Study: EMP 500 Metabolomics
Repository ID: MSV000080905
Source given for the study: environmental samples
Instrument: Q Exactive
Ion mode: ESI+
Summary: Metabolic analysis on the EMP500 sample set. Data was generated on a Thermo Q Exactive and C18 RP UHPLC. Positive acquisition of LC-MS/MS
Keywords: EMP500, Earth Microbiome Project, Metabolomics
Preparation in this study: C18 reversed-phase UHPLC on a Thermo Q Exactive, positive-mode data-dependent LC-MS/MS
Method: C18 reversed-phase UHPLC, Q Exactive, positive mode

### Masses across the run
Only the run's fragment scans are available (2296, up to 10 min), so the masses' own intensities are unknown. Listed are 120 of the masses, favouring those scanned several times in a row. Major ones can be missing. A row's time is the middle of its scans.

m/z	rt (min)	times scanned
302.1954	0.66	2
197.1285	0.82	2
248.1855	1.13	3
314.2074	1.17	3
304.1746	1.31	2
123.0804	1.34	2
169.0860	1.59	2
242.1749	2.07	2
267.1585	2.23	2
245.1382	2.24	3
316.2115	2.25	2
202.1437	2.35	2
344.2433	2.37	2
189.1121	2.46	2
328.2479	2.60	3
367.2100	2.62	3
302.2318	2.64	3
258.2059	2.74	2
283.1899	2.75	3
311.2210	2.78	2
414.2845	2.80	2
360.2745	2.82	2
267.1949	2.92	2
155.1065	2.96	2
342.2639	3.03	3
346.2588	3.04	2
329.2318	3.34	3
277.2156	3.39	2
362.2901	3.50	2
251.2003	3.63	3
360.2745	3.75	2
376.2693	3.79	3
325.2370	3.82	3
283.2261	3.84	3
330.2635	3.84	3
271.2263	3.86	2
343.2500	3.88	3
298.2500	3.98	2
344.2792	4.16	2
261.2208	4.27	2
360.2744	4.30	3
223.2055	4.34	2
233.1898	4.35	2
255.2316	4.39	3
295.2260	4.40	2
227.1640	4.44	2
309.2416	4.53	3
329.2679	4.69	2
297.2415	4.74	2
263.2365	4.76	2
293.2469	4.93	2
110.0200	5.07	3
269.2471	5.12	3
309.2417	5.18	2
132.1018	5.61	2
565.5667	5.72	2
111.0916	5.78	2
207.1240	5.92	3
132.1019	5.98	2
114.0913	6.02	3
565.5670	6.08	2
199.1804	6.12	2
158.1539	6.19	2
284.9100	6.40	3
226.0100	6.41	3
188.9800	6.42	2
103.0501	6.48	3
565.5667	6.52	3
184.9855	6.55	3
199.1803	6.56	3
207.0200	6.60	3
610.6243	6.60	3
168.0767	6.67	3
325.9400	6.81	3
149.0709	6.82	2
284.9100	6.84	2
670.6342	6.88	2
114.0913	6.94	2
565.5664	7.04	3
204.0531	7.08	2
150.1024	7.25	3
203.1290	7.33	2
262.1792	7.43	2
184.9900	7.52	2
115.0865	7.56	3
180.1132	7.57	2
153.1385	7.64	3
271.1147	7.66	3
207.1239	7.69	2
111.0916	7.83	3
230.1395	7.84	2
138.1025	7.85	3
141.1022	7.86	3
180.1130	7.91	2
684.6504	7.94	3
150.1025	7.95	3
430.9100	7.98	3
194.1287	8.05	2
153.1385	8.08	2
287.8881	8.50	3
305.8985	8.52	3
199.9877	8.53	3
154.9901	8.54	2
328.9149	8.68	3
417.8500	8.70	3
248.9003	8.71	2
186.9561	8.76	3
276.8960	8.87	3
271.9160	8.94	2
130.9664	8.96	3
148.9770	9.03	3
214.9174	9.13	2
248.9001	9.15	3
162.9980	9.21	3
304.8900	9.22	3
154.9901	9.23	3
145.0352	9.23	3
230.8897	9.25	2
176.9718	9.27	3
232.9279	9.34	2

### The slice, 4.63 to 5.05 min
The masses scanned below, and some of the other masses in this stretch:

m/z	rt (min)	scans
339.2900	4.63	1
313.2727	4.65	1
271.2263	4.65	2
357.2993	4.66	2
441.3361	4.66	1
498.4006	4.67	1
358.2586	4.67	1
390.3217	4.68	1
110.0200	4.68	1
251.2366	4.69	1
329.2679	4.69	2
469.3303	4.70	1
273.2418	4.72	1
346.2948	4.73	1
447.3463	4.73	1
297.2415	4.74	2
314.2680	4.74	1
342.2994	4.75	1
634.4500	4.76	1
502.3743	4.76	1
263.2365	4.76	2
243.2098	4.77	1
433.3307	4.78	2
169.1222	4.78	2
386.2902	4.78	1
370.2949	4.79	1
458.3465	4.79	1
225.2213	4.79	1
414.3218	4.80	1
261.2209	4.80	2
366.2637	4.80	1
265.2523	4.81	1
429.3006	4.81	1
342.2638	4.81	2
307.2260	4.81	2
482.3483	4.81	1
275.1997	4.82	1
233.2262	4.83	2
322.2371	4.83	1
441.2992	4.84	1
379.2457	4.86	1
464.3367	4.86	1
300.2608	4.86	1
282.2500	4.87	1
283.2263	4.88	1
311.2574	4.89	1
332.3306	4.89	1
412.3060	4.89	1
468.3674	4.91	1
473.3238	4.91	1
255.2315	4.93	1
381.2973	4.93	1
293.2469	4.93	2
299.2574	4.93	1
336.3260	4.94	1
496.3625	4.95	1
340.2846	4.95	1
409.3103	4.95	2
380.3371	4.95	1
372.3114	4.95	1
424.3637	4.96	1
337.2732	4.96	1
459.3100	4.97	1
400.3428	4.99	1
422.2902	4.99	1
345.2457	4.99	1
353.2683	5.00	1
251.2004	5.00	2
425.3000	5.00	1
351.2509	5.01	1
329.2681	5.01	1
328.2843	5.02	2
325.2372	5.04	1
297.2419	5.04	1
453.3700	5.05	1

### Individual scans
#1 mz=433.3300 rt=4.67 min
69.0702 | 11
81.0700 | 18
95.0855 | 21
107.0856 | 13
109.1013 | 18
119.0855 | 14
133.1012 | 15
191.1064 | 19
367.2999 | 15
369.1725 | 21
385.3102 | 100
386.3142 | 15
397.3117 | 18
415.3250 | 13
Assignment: Ion formula C27H45O4+; adduct and structure open. Class: Steroids and steroid derivatives.
Peak formulas, by exact mass:
- 397.3117: C27H41O2+
- 385.3102: C26H41O2+
- 367.2999: C26H39O+
- 191.1064: C12H15O2+
- 133.1012: C10H13+
- 119.0855: C9H11+
- 109.1013: C8H13+
- 107.0856: C8H11+
- 95.0855: C7H11+
- 81.0700: C6H9+
- 69.0702: C5H9+
Possible structures for C27H44O4 [M+H]+ (probability):
- CC(C)CCCC(C)C1CCC2C3C4OCC5(CCC(O)CC5(O)C4=O)C3CCC12C (0.06)
- CC(C)CCCC(C)C1CCC2C3=CC(O)C45CC(O)CCC4(C)C3(CCC21C)OO5 (0.06)
- something else (0.88)

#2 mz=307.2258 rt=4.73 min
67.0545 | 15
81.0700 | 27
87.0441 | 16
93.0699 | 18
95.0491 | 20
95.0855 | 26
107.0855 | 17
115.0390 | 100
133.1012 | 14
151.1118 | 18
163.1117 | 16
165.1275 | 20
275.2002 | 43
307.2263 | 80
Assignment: Ion formula C19H31O3+; adduct and structure open.
Peak formulas, by exact mass:
- 307.2263: precursor
- 275.2002: C18H27O2+
- 165.1275: C11H17O+
- 163.1117: C11H15O+
- 151.1118: C10H15O+
- 133.1012: C10H13+
- 115.0390: C5H7O3+
- 107.0855: C8H11+
- 95.0855: C7H11+
- 95.0491: C6H7O+
- 93.0699: C7H9+
- 87.0441: C4H7O2+
- 81.0700: C6H9+
- 67.0545: C5H7+

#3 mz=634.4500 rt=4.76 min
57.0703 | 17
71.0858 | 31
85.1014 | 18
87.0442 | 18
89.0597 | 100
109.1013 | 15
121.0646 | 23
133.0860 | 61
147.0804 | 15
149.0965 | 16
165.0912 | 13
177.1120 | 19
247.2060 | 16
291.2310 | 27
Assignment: Tentative: Nonoxynol-9 (C33H60O10, [M+NH4]+), CCCCCCCCCc1ccc(OCCOCCOCCOCCOCCOCCOCCOCCOCCO)cc1, or a close isomer.
Peak formulas, by exact mass:
- 291.2310: C19H31O2+
- 247.2060: C17H27O+
- 177.1120: C8H17O4+
- 165.0912: C10H13O2+
- 149.0965: C10H13O+
- 147.0804: C10H11O+
- 133.0860: C6H13O3+
- 121.0646: C8H9O+
- 89.0597: C4H9O2+
- 87.0442: C4H7O2+
- 85.1014: C6H13+
- 71.0858: C5H11+
- 57.0703: C4H9+

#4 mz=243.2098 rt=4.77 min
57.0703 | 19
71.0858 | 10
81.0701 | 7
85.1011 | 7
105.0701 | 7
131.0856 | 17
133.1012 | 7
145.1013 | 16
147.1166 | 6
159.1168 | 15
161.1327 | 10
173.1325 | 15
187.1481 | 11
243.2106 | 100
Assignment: Ion formula C18H27+; adduct and structure open.
Peak formulas, by exact mass:
- 243.2106: precursor
- 187.1481: C14H19+
- 173.1325: C13H17+
- 161.1327: C12H17+
- 159.1168: C12H15+
- 147.1166: C11H15+
- 145.1013: C11H13+
- 133.1012: C10H13+
- 131.0856: C10H11+
- 105.0701: C8H9+
- 85.1011: C6H13+
- 81.0701: C6H9+
- 71.0858: C5H11+
- 57.0703: C4H9+
Possible structures for C18H28O [M+H-H2O]+ (probability):
- CCC=CCC=CCC=CC=CC(O)CC=CCC (in silico) (0.04)
- CCC=CCC=CC=CC(O)CC=CCC=CCC (in silico) (0.03)
- CCC=CCC=CCC=CCC=CC=CC(O)CC (in silico) (0.03)
- something else (0.90)

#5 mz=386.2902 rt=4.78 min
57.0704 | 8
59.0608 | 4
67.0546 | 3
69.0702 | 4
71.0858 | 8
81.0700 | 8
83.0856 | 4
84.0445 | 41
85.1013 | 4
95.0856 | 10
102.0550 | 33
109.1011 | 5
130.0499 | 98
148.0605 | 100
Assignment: [M+H]+ of C21H39NO5; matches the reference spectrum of C(CCCC)CCCCCCCCCCC(=O)NC(CCC(=O)O)C(=O)O. Chain isomers are possible.
Peak formulas, by exact mass:
- 148.0605: C5H10NO4+
- 130.0499: C5H8NO3+
- 109.1011: C8H13+
- 102.0550: C4H8NO2+
- 95.0856: C7H11+
- 85.1013: C6H13+
- 84.0445: C4H6NO+
- 83.0856: C6H11+
- 81.0700: C6H9+

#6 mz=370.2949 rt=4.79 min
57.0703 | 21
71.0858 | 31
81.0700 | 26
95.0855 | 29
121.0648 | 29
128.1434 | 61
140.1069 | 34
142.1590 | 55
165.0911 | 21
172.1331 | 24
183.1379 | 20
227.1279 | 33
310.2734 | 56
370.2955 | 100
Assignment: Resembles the [M+CH3CN+H]+ spectrum of 8-hydroxy-8-(3-octyloxiran-2-yl)octanoic acid (CCCCCCCCC1OC1C(O)CCCCCCC(=O)O, m/z 356.2795); the precursor differs by +CH2. Ion C21H40NO4+, neutral C19H36O4. The scaffold is a hypothesis.
Peak formulas, by exact mass:
- 370.2955: precursor
- 310.2734: C19H36NO2+
- 183.1379: C11H19O2+
- 172.1331: C9H18NO2+
- 142.1590: C9H20N+
- 140.1069: C8H14NO+
- 95.0855: C7H11+
- 81.0700: C6H9+
- 71.0858: C5H11+
- 57.0703: C4H9+

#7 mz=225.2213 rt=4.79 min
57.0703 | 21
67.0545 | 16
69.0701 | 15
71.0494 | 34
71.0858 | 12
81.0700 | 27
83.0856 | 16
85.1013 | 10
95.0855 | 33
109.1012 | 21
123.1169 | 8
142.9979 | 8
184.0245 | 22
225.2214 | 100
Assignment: Ion formula C15H29O+; adduct and structure open.
Peak formulas, by exact mass:
- 225.2214: precursor
- 123.1169: C9H15+
- 109.1012: C8H13+
- 95.0855: C7H11+
- 85.1013: C6H13+
- 83.0856: C6H11+
- 81.0700: C6H9+
- 71.0858: C5H11+
- 71.0494: C4H7O+
- 69.0701: C5H9+
- 67.0545: C5H7+
- 57.0703: C4H9+
Possible structures (probability):
- pentadec-2-en-4-one, CC=CC(=O)CCCCCCCCCCC as [M+H]+ (0.08)
- 2-hydroxypentadecan-4-one, CCCCCCCCCCCC(=O)CC(C)O as [M+H-H2O]+ (0.04)
- 1-hydroxypentadecan-4-one, CCCCCCCCCCCC(=O)CCCO as [M+H-H2O]+ (0.03)
- pentadec-3-en-2-one, CCCCCCCCCCCC=CC(C)=O as [M+H]+ (0.03)
- something else (0.82)

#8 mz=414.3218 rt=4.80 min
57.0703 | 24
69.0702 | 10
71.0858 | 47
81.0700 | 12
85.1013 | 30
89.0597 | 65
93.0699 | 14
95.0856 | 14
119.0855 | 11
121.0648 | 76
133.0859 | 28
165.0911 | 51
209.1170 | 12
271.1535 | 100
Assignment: Ion formula C23H44NO5+; adduct and structure open.
Peak formulas, by exact mass:
- 271.1535: C14H23O5+
- 209.1170: C12H17O3+
- 165.0911: C10H13O2+
- 121.0648: C8H9O+
- 119.0855: C9H11+
- 95.0856: C7H11+
- 93.0699: C7H9+
- 85.1013: C6H13+
- 81.0700: C6H9+
- 71.0858: C5H11+
- 69.0702: C5H9+
- 57.0703: C4H9+

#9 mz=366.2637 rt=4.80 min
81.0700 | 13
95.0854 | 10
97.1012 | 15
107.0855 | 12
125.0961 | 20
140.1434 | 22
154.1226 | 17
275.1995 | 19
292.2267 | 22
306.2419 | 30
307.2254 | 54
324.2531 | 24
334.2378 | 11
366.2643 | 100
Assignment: Ion formula C21H36NO4+; adduct and structure open.
Peak formulas, by exact mass:
- 366.2643: precursor
- 334.2378: C20H32NO3+
- 324.2531: C19H34NO3+
- 307.2254: C19H31O3+
- 306.2419: C19H32NO2+
- 292.2267: C18H30NO2+
- 275.1995: C18H27O2+
- 154.1226: C9H16NO+
- 140.1434: C9H18N+
- 125.0961: C8H13O+
- 107.0855: C8H11+
- 97.1012: C7H13+
- 95.0854: C7H11+
- 81.0700: C6H9+

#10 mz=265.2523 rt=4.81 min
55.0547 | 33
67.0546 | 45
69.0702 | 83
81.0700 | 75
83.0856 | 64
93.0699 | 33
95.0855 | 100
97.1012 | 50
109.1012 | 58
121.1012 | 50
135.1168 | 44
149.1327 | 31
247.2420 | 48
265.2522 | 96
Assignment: Ion formula C18H33O+; adduct and structure open.
Peak formulas, by exact mass:
- 265.2522: precursor
- 247.2420: C18H31+
- 149.1327: C11H17+
- 135.1168: C10H15+
- 109.1012: C8H13+
- 97.1012: C7H13+
- 95.0855: C7H11+
- 93.0699: C7H9+
- 83.0856: C6H11+
- 81.0700: C6H9+
- 69.0702: C5H9+
- 67.0546: C5H7+
- 55.0547: C4H7+

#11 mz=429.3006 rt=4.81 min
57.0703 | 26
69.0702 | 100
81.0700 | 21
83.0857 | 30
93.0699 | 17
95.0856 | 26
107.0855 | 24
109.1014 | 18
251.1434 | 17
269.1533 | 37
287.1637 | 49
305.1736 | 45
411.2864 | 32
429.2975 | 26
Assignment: Ion formula C27H41O4+; adduct and structure open.
Peak formulas, by exact mass:
- 429.2975: precursor
- 305.1736: C18H25O4+
- 287.1637: C18H23O3+
- 269.1533: C18H21O2+
- 109.1014: C8H13+
- 107.0855: C8H11+
- 95.0856: C7H11+
- 93.0699: C7H9+
- 83.0857: C6H11+
- 81.0700: C6H9+
- 69.0702: C5H9+
- 57.0703: C4H9+

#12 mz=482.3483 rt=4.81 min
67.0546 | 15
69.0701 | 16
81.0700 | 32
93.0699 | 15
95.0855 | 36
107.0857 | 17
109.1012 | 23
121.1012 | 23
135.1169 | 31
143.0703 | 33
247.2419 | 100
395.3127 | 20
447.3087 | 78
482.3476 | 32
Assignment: Ion C27H48NO6+, likely [M+NH4]+ of C27H44O6; structure open.
Peak formulas, by exact mass:
- 482.3476: precursor
- 447.3087: C27H43O5+
- 247.2419: C18H31+
- 143.0703: C7H11O3+
- 135.1169: C10H15+
- 109.1012: C8H13+
- 107.0857: C8H11+
- 95.0855: C7H11+
- 93.0699: C7H9+
- 81.0700: C6H9+
- 69.0701: C5H9+
- 67.0546: C5H7+

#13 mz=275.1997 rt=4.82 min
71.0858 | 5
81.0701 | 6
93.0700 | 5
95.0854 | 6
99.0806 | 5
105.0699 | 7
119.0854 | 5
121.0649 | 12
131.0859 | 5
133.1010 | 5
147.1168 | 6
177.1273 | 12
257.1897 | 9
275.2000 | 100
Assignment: Ion formula C18H27O2+; adduct and structure open. Class: Fatty Acyls.
Peak formulas, by exact mass:
- 275.2000: precursor
- 257.1897: C18H25O+
- 177.1273: C12H17O+
- 147.1168: C11H15+
- 133.1010: C10H13+
- 131.0859: C10H11+
- 121.0649: C8H9O+
- 119.0854: C9H11+
- 105.0699: C8H9+
- 99.0806: C6H11O+
- 95.0854: C7H11+
- 93.0700: C7H9+
- 81.0701: C6H9+
- 71.0858: C5H11+

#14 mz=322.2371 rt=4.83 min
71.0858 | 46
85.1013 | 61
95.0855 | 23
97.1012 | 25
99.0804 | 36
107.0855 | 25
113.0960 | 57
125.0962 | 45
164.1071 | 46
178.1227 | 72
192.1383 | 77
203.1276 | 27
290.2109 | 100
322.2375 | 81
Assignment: Ion C19H32NO3+, likely [M+H]+ of C19H31NO3; structure open. Class: Organooxygen compounds.
Peak formulas, by exact mass:
- 322.2375: precursor
- 290.2109: C18H28NO2+
- 192.1383: C12H18NO+
- 178.1227: C11H16NO+
- 164.1071: C10H14NO+
- 125.0962: C8H13O+
- 113.0960: C7H13O+
- 107.0855: C8H11+
- 99.0804: C6H11O+
- 97.1012: C7H13+
- 95.0855: C7H11+
- 85.1013: C6H13+
- 71.0858: C5H11+

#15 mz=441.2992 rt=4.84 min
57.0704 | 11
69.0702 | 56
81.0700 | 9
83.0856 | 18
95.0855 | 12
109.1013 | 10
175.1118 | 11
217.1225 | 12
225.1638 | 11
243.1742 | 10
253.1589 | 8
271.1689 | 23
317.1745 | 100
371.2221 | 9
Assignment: Ion formula C28H41O4+; adduct and structure open.
Peak formulas, by exact mass:
- 371.2221: C23H31O4+
- 317.1745: C19H25O4+
- 271.1689: C18H23O2+
- 253.1589: C18H21O+
- 243.1742: C17H23O+
- 225.1638: C17H21+
- 217.1225: C14H17O2+
- 175.1118: C12H15O+
- 109.1013: C8H13+
- 95.0855: C7H11+
- 83.0856: C6H11+
- 81.0700: C6H9+
- 69.0702: C5H9+
- 57.0704: C4H9+

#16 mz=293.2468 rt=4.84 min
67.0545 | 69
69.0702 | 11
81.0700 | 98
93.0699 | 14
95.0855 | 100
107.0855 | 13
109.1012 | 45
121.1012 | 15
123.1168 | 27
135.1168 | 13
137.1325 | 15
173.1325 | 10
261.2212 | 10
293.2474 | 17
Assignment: Ion formula C19H33O2+; adduct and structure open.
Peak formulas, by exact mass:
- 293.2474: precursor
- 261.2212: C18H29O+
- 137.1325: C10H17+
- 135.1168: C10H15+
- 123.1168: C9H15+
- 109.1012: C8H13+
- 107.0855: C8H11+
- 95.0855: C7H11+
- 93.0699: C7H9+
- 81.0700: C6H9+
- 69.0702: C5H9+
- 67.0545: C5H7+

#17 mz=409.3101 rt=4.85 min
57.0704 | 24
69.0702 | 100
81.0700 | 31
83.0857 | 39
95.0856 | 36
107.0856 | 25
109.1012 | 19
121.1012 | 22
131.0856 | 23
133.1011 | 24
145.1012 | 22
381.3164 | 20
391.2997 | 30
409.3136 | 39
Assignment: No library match. No confident formula. Mass differences fit H2O to 391.2997, CO to 381.3164. Small ions: 145.1012 C11H13+, 133.1011 C10H13+, 131.0856 C10H11+, 109.1012 C8H13+, 107.0856 C8H11+, 95.0856 C7H11+, 83.0857 C6H11+, 81.0700 C6H9+, 69.0702 C5H9+, 57.0704 C4H9+.

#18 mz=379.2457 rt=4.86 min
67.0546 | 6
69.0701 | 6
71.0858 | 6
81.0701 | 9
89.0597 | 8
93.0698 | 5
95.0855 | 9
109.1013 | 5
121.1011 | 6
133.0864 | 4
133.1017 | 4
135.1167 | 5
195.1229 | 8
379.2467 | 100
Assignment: Ion C20H36NaO5+, likely [M+Na]+ of C20H36O5; structure open.
Peak formulas, by exact mass:
- 379.2467: precursor
- 195.1229: C8H19O5+
- 135.1167: C10H15+
- 133.1017: C10H13+
- 109.1013: C8H13+
- 95.0855: C7H11+
- 93.0698: C7H9+
- 81.0701: C6H9+
- 71.0858: C5H11+
- 69.0701: C5H9+
- 67.0546: C5H7+

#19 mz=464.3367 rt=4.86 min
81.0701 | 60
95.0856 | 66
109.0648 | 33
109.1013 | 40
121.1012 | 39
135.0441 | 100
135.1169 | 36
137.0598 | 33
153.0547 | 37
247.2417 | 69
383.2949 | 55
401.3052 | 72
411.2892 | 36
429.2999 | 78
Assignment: Ion formula C27H46NO5+; adduct and structure open.
Peak formulas, by exact mass:
- 429.2999: C27H41O4+
- 411.2892: C27H39O3+
- 401.3052: C26H41O3+
- 383.2949: C26H39O2+
- 247.2417: C18H31+
- 153.0547: C8H9O3+
- 137.0598: C8H9O2+
- 135.1169: C10H15+
- 135.0441: C8H7O2+
- 109.1013: C8H13+
- 109.0648: C7H9O+
- 95.0856: C7H11+
- 81.0701: C6H9+

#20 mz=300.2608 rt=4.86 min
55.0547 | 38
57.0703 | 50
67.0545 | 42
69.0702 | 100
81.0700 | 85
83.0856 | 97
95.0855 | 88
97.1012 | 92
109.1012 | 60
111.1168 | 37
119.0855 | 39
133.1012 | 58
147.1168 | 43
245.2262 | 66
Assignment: Ion C18H35O3+, likely [M+H]+ of C18H34O3; structure open. The selected precursor is its M+1 isotope peak.

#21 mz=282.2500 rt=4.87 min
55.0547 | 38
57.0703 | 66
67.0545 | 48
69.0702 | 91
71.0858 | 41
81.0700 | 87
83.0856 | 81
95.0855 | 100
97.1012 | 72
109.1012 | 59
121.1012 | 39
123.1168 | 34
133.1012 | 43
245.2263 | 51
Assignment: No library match. No confident formula. Small ions: 81.0700 C6H9+, 71.0858 C5H11+, 69.0702 C5H9+, 67.0545 C5H7+, 57.0703 C4H9+, 55.0547 C4H7+.

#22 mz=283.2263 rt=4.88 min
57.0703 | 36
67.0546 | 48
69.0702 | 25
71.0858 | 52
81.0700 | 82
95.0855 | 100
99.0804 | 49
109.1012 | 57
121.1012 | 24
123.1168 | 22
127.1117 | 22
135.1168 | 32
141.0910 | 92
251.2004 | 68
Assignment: Ion formula C17H31O3+; adduct and structure open.
Peak formulas, by exact mass:
- 251.2004: C16H27O2+
- 141.0910: C8H13O2+
- 135.1168: C10H15+
- 127.1117: C8H15O+
- 123.1168: C9H15+
- 109.1012: C8H13+
- 99.0804: C6H11O+
- 95.0855: C7H11+
- 81.0700: C6H9+
- 71.0858: C5H11+
- 69.0702: C5H9+
- 67.0546: C5H7+
- 57.0703: C4H9+

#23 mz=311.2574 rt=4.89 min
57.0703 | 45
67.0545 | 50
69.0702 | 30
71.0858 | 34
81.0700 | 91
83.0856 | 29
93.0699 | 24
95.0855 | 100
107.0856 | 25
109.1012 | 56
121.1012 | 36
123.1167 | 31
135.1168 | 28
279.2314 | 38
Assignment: Ion formula C19H35O3+; adduct and structure open. Class: Fatty Acyls.
Peak formulas, by exact mass:
- 279.2314: C18H31O2+
- 135.1168: C10H15+
- 123.1167: C9H15+
- 109.1012: C8H13+
- 107.0856: C8H11+
- 95.0855: C7H11+
- 93.0699: C7H9+
- 83.0856: C6H11+
- 81.0700: C6H9+
- 71.0858: C5H11+
- 69.0702: C5H9+
- 67.0545: C5H7+
- 57.0703: C4H9+

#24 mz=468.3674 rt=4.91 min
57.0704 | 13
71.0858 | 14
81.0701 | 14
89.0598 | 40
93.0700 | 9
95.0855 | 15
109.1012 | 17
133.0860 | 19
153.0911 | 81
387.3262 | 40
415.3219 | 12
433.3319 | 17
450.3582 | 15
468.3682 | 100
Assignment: Ion formula C27H50NO5+; adduct and structure open.
Peak formulas, by exact mass:
- 468.3682: precursor
- 450.3582: C27H48NO4+
- 433.3319: C27H45O4+
- 415.3219: C27H43O3+
- 387.3262: C26H43O2+
- 153.0911: C9H13O2+
- 109.1012: C8H13+
- 95.0855: C7H11+
- 93.0700: C7H9+
- 81.0701: C6H9+
- 71.0858: C5H11+
- 57.0704: C4H9+

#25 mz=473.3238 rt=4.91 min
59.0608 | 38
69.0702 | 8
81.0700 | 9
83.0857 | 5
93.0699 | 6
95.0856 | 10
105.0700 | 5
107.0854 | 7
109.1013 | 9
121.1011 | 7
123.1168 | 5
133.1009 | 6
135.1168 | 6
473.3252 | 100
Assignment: Ion formula probably C29H45O5+. A better scan would help confirm this.
Peak formulas, by exact mass:
- 473.3252: precursor
- 135.1168: C10H15+
- 133.1009: C10H13+
- 123.1168: C9H15+
- 109.1013: C8H13+
- 107.0854: C8H11+
- 105.0700: C8H9+
- 95.0856: C7H11+
- 93.0699: C7H9+
- 83.0857: C6H11+
- 81.0700: C6H9+
- 69.0702: C5H9+

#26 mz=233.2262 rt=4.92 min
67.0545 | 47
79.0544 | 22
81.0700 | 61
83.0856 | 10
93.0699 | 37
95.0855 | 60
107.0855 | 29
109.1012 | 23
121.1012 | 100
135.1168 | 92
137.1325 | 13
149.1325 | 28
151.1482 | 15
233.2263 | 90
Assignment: Ion formula C17H29+; adduct and structure open.
Peak formulas, by exact mass:
- 233.2263: precursor
- 151.1482: C11H19+
- 149.1325: C11H17+
- 137.1325: C10H17+
- 135.1168: C10H15+
- 109.1012: C8H13+
- 107.0855: C8H11+
- 95.0855: C7H11+
- 93.0699: C7H9+
- 83.0856: C6H11+
- 81.0700: C6H9+
- 79.0544: C6H7+
- 67.0545: C5H7+

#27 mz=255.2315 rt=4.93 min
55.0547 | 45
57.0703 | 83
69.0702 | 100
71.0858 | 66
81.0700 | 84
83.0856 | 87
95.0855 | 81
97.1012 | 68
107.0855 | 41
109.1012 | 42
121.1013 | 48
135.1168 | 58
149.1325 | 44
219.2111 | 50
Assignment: Ion formula C16H31O2+; adduct and structure open. Class: Fatty Acyls.
Peak formulas, by exact mass:
- 219.2111: C16H27+
- 135.1168: C10H15+
- 109.1012: C8H13+
- 107.0855: C8H11+
- 97.1012: C7H13+
- 95.0855: C7H11+
- 83.0856: C6H11+
- 81.0700: C6H9+
- 71.0858: C5H11+
- 69.0702: C5H9+
- 57.0703: C4H9+
- 55.0547: C4H7+

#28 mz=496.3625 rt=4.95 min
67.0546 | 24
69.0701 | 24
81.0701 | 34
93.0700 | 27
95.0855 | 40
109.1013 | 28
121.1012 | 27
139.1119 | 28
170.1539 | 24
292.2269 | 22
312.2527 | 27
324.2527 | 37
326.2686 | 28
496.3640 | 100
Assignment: Ion formula C28H50NO6+; adduct and structure open.
Peak formulas, by exact mass:
- 496.3640: precursor
- 326.2686: C19H36NO3+
- 324.2527: C19H34NO3+
- 312.2527: C18H34NO3+
- 292.2269: C18H30NO2+
- 170.1539: C10H20NO+
- 139.1119: C9H15O+
- 109.1013: C8H13+
- 95.0855: C7H11+
- 93.0700: C7H9+
- 81.0701: C6H9+
- 69.0701: C5H9+
- 67.0546: C5H7+

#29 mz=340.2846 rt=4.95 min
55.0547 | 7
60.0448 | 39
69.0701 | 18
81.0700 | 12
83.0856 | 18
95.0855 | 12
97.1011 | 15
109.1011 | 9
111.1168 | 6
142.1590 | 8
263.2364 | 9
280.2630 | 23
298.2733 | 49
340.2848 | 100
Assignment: Ion C20H38NO3+, likely [M+H]+ of C20H37NO3; structure open. Class: Fatty Acyls.
Peak formulas, by exact mass:
- 340.2848: precursor
- 298.2733: C18H36NO2+
- 280.2630: C18H34NO+
- 263.2364: C18H31O+
- 142.1590: C9H20N+
- 111.1168: C8H15+
- 109.1011: C8H13+
- 97.1011: C7H13+
- 95.0855: C7H11+
- 83.0856: C6H11+
- 81.0700: C6H9+
- 69.0701: C5H9+
- 60.0448: C2H6NO+
- 55.0547: C4H7+

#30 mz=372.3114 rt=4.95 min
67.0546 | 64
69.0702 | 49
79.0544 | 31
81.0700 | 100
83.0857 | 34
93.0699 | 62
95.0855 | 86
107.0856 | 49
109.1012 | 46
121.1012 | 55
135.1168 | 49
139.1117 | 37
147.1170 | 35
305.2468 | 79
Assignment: Ion C21H42NO4+, likely [M+NH4]+ of C21H38O4; structure open.
Peak formulas, by exact mass:
- 305.2468: C20H33O2+
- 147.1170: C11H15+
- 139.1117: C9H15O+
- 135.1168: C10H15+
- 109.1012: C8H13+
- 107.0856: C8H11+
- 95.0855: C7H11+
- 93.0699: C7H9+
- 83.0857: C6H11+
- 81.0700: C6H9+
- 79.0544: C6H7+
- 69.0702: C5H9+
- 67.0546: C5H7+

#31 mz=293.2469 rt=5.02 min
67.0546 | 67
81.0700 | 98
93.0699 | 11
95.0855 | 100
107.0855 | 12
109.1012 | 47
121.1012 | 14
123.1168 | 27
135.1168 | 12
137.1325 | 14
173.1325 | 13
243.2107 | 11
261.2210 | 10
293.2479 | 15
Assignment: Tentatively the lipid FA 18:3 methyl ester (C19H32O2, [M+H]+).
Peak formulas, by exact mass:
- 293.2479: precursor
- 261.2210: C18H29O+
- 243.2107: C18H27+
- 137.1325: C10H17+
- 135.1168: C10H15+
- 123.1168: C9H15+
- 109.1012: C8H13+
- 107.0855: C8H11+
- 95.0855: C7H11+
- 93.0699: C7H9+
- 81.0700: C6H9+
- 67.0546: C5H7+

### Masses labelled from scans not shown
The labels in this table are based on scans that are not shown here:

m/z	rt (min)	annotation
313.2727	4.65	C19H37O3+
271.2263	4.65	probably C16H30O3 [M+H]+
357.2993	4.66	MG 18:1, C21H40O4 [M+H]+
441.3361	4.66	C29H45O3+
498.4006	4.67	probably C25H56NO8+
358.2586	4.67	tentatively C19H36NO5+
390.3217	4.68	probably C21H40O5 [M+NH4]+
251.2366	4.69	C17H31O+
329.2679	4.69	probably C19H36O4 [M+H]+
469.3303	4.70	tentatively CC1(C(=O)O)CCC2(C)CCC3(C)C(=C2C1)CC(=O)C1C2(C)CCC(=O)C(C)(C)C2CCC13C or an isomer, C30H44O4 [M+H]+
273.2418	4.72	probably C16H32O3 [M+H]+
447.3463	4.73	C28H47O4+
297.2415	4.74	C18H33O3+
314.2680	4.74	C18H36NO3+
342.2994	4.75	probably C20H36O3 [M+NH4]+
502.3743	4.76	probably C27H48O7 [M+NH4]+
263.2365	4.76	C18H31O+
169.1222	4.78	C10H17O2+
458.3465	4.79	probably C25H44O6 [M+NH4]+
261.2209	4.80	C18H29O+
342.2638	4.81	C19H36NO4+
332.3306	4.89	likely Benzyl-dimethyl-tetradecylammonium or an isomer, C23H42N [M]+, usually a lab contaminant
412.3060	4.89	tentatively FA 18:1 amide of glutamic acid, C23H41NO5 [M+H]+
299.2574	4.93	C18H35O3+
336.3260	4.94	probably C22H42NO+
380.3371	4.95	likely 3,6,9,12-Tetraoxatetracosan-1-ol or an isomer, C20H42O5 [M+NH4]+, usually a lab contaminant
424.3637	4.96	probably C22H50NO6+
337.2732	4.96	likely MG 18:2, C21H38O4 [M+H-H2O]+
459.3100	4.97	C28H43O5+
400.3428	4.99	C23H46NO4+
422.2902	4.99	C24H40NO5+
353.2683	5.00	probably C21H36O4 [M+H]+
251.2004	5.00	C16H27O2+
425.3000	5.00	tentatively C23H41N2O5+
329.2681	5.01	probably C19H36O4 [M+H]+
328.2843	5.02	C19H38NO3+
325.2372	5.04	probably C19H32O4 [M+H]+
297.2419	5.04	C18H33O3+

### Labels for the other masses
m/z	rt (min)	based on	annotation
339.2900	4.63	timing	probably [M+H-H2O]+ of the molecule that gives 357.2993 (MG 18:1)
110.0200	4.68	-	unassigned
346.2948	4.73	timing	probably [M+NH4]+ of the molecule that gives 329.2679 (C19H36O4)
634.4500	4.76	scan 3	tentatively Nonoxynol-9 or an isomer, C33H60O10 [M+NH4]+, usually a lab contaminant
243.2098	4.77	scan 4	C18H27+
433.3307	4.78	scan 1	C27H45O4+
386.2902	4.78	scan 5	putatively CCCCCCCCCCCCCCCC(=O)NC(CCC(=O)O)C(=O)O or an isomer, C21H39NO5 [M+H]+
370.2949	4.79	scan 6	probably C19H36O4 [M+CH3CN+H]+
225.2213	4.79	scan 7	C15H29O+
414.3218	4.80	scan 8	C23H44NO5+
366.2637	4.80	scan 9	C21H36NO4+
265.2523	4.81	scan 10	C18H33O+
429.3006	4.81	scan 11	C27H41O4+
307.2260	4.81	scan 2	C19H31O3+
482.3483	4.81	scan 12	probably C27H44O6 [M+NH4]+
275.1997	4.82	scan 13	C18H27O2+
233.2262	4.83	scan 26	C17H29+
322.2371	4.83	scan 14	probably C19H31NO3 [M+H]+
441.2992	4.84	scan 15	C28H41O4+
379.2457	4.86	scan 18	probably C20H36O5 [M+Na]+
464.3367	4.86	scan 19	C27H46NO5+
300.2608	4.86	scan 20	perhaps an isotope peak of C18H35O3+
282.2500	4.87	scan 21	unassigned
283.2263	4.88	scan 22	C17H31O3+
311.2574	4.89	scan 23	C19H35O3+
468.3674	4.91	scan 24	C27H50NO5+
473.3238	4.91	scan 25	tentatively C29H45O5+
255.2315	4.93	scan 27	C16H31O2+
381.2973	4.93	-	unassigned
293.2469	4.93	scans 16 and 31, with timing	tentatively FA 18:3 methyl ester, C19H32O2 [M+H]+, though it may just be [M+H-2H2O]+ of the molecule that gives 329.2681 (C19H36O4)
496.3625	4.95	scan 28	C28H50NO6+
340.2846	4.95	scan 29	probably C20H37NO3 [M+H]+
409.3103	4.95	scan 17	unassigned
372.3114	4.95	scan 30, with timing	probably [M+NH4]+ of the molecule that gives 337.2732 (likely MG 18:2)
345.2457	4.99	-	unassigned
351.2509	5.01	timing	probably [M+Na]+ of the molecule that gives 329.2681 (C19H36O4)
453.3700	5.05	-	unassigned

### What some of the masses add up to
- At 4.66 min, 2 masses probably come from one molecule, MG 18:1 (C21H40O4): 357.2993 [M+H]+ and 339.2900 [M+H-H2O]+.
- At 4.69 min, 2 masses probably come from one molecule, C19H36O4: 329.2679 [M+H]+ and 346.2948 [M+NH4]+.
- At 4.96 min, 2 masses probably come from one molecule, likely MG 18:2 (C21H38O4): 337.2732 [M+H-H2O]+ and 372.3114 [M+NH4]+.
- At 5.01 min, 2 masses probably come from one molecule, C19H36O4: 329.2681 [M+H]+ and 351.2509 [M+Na]+.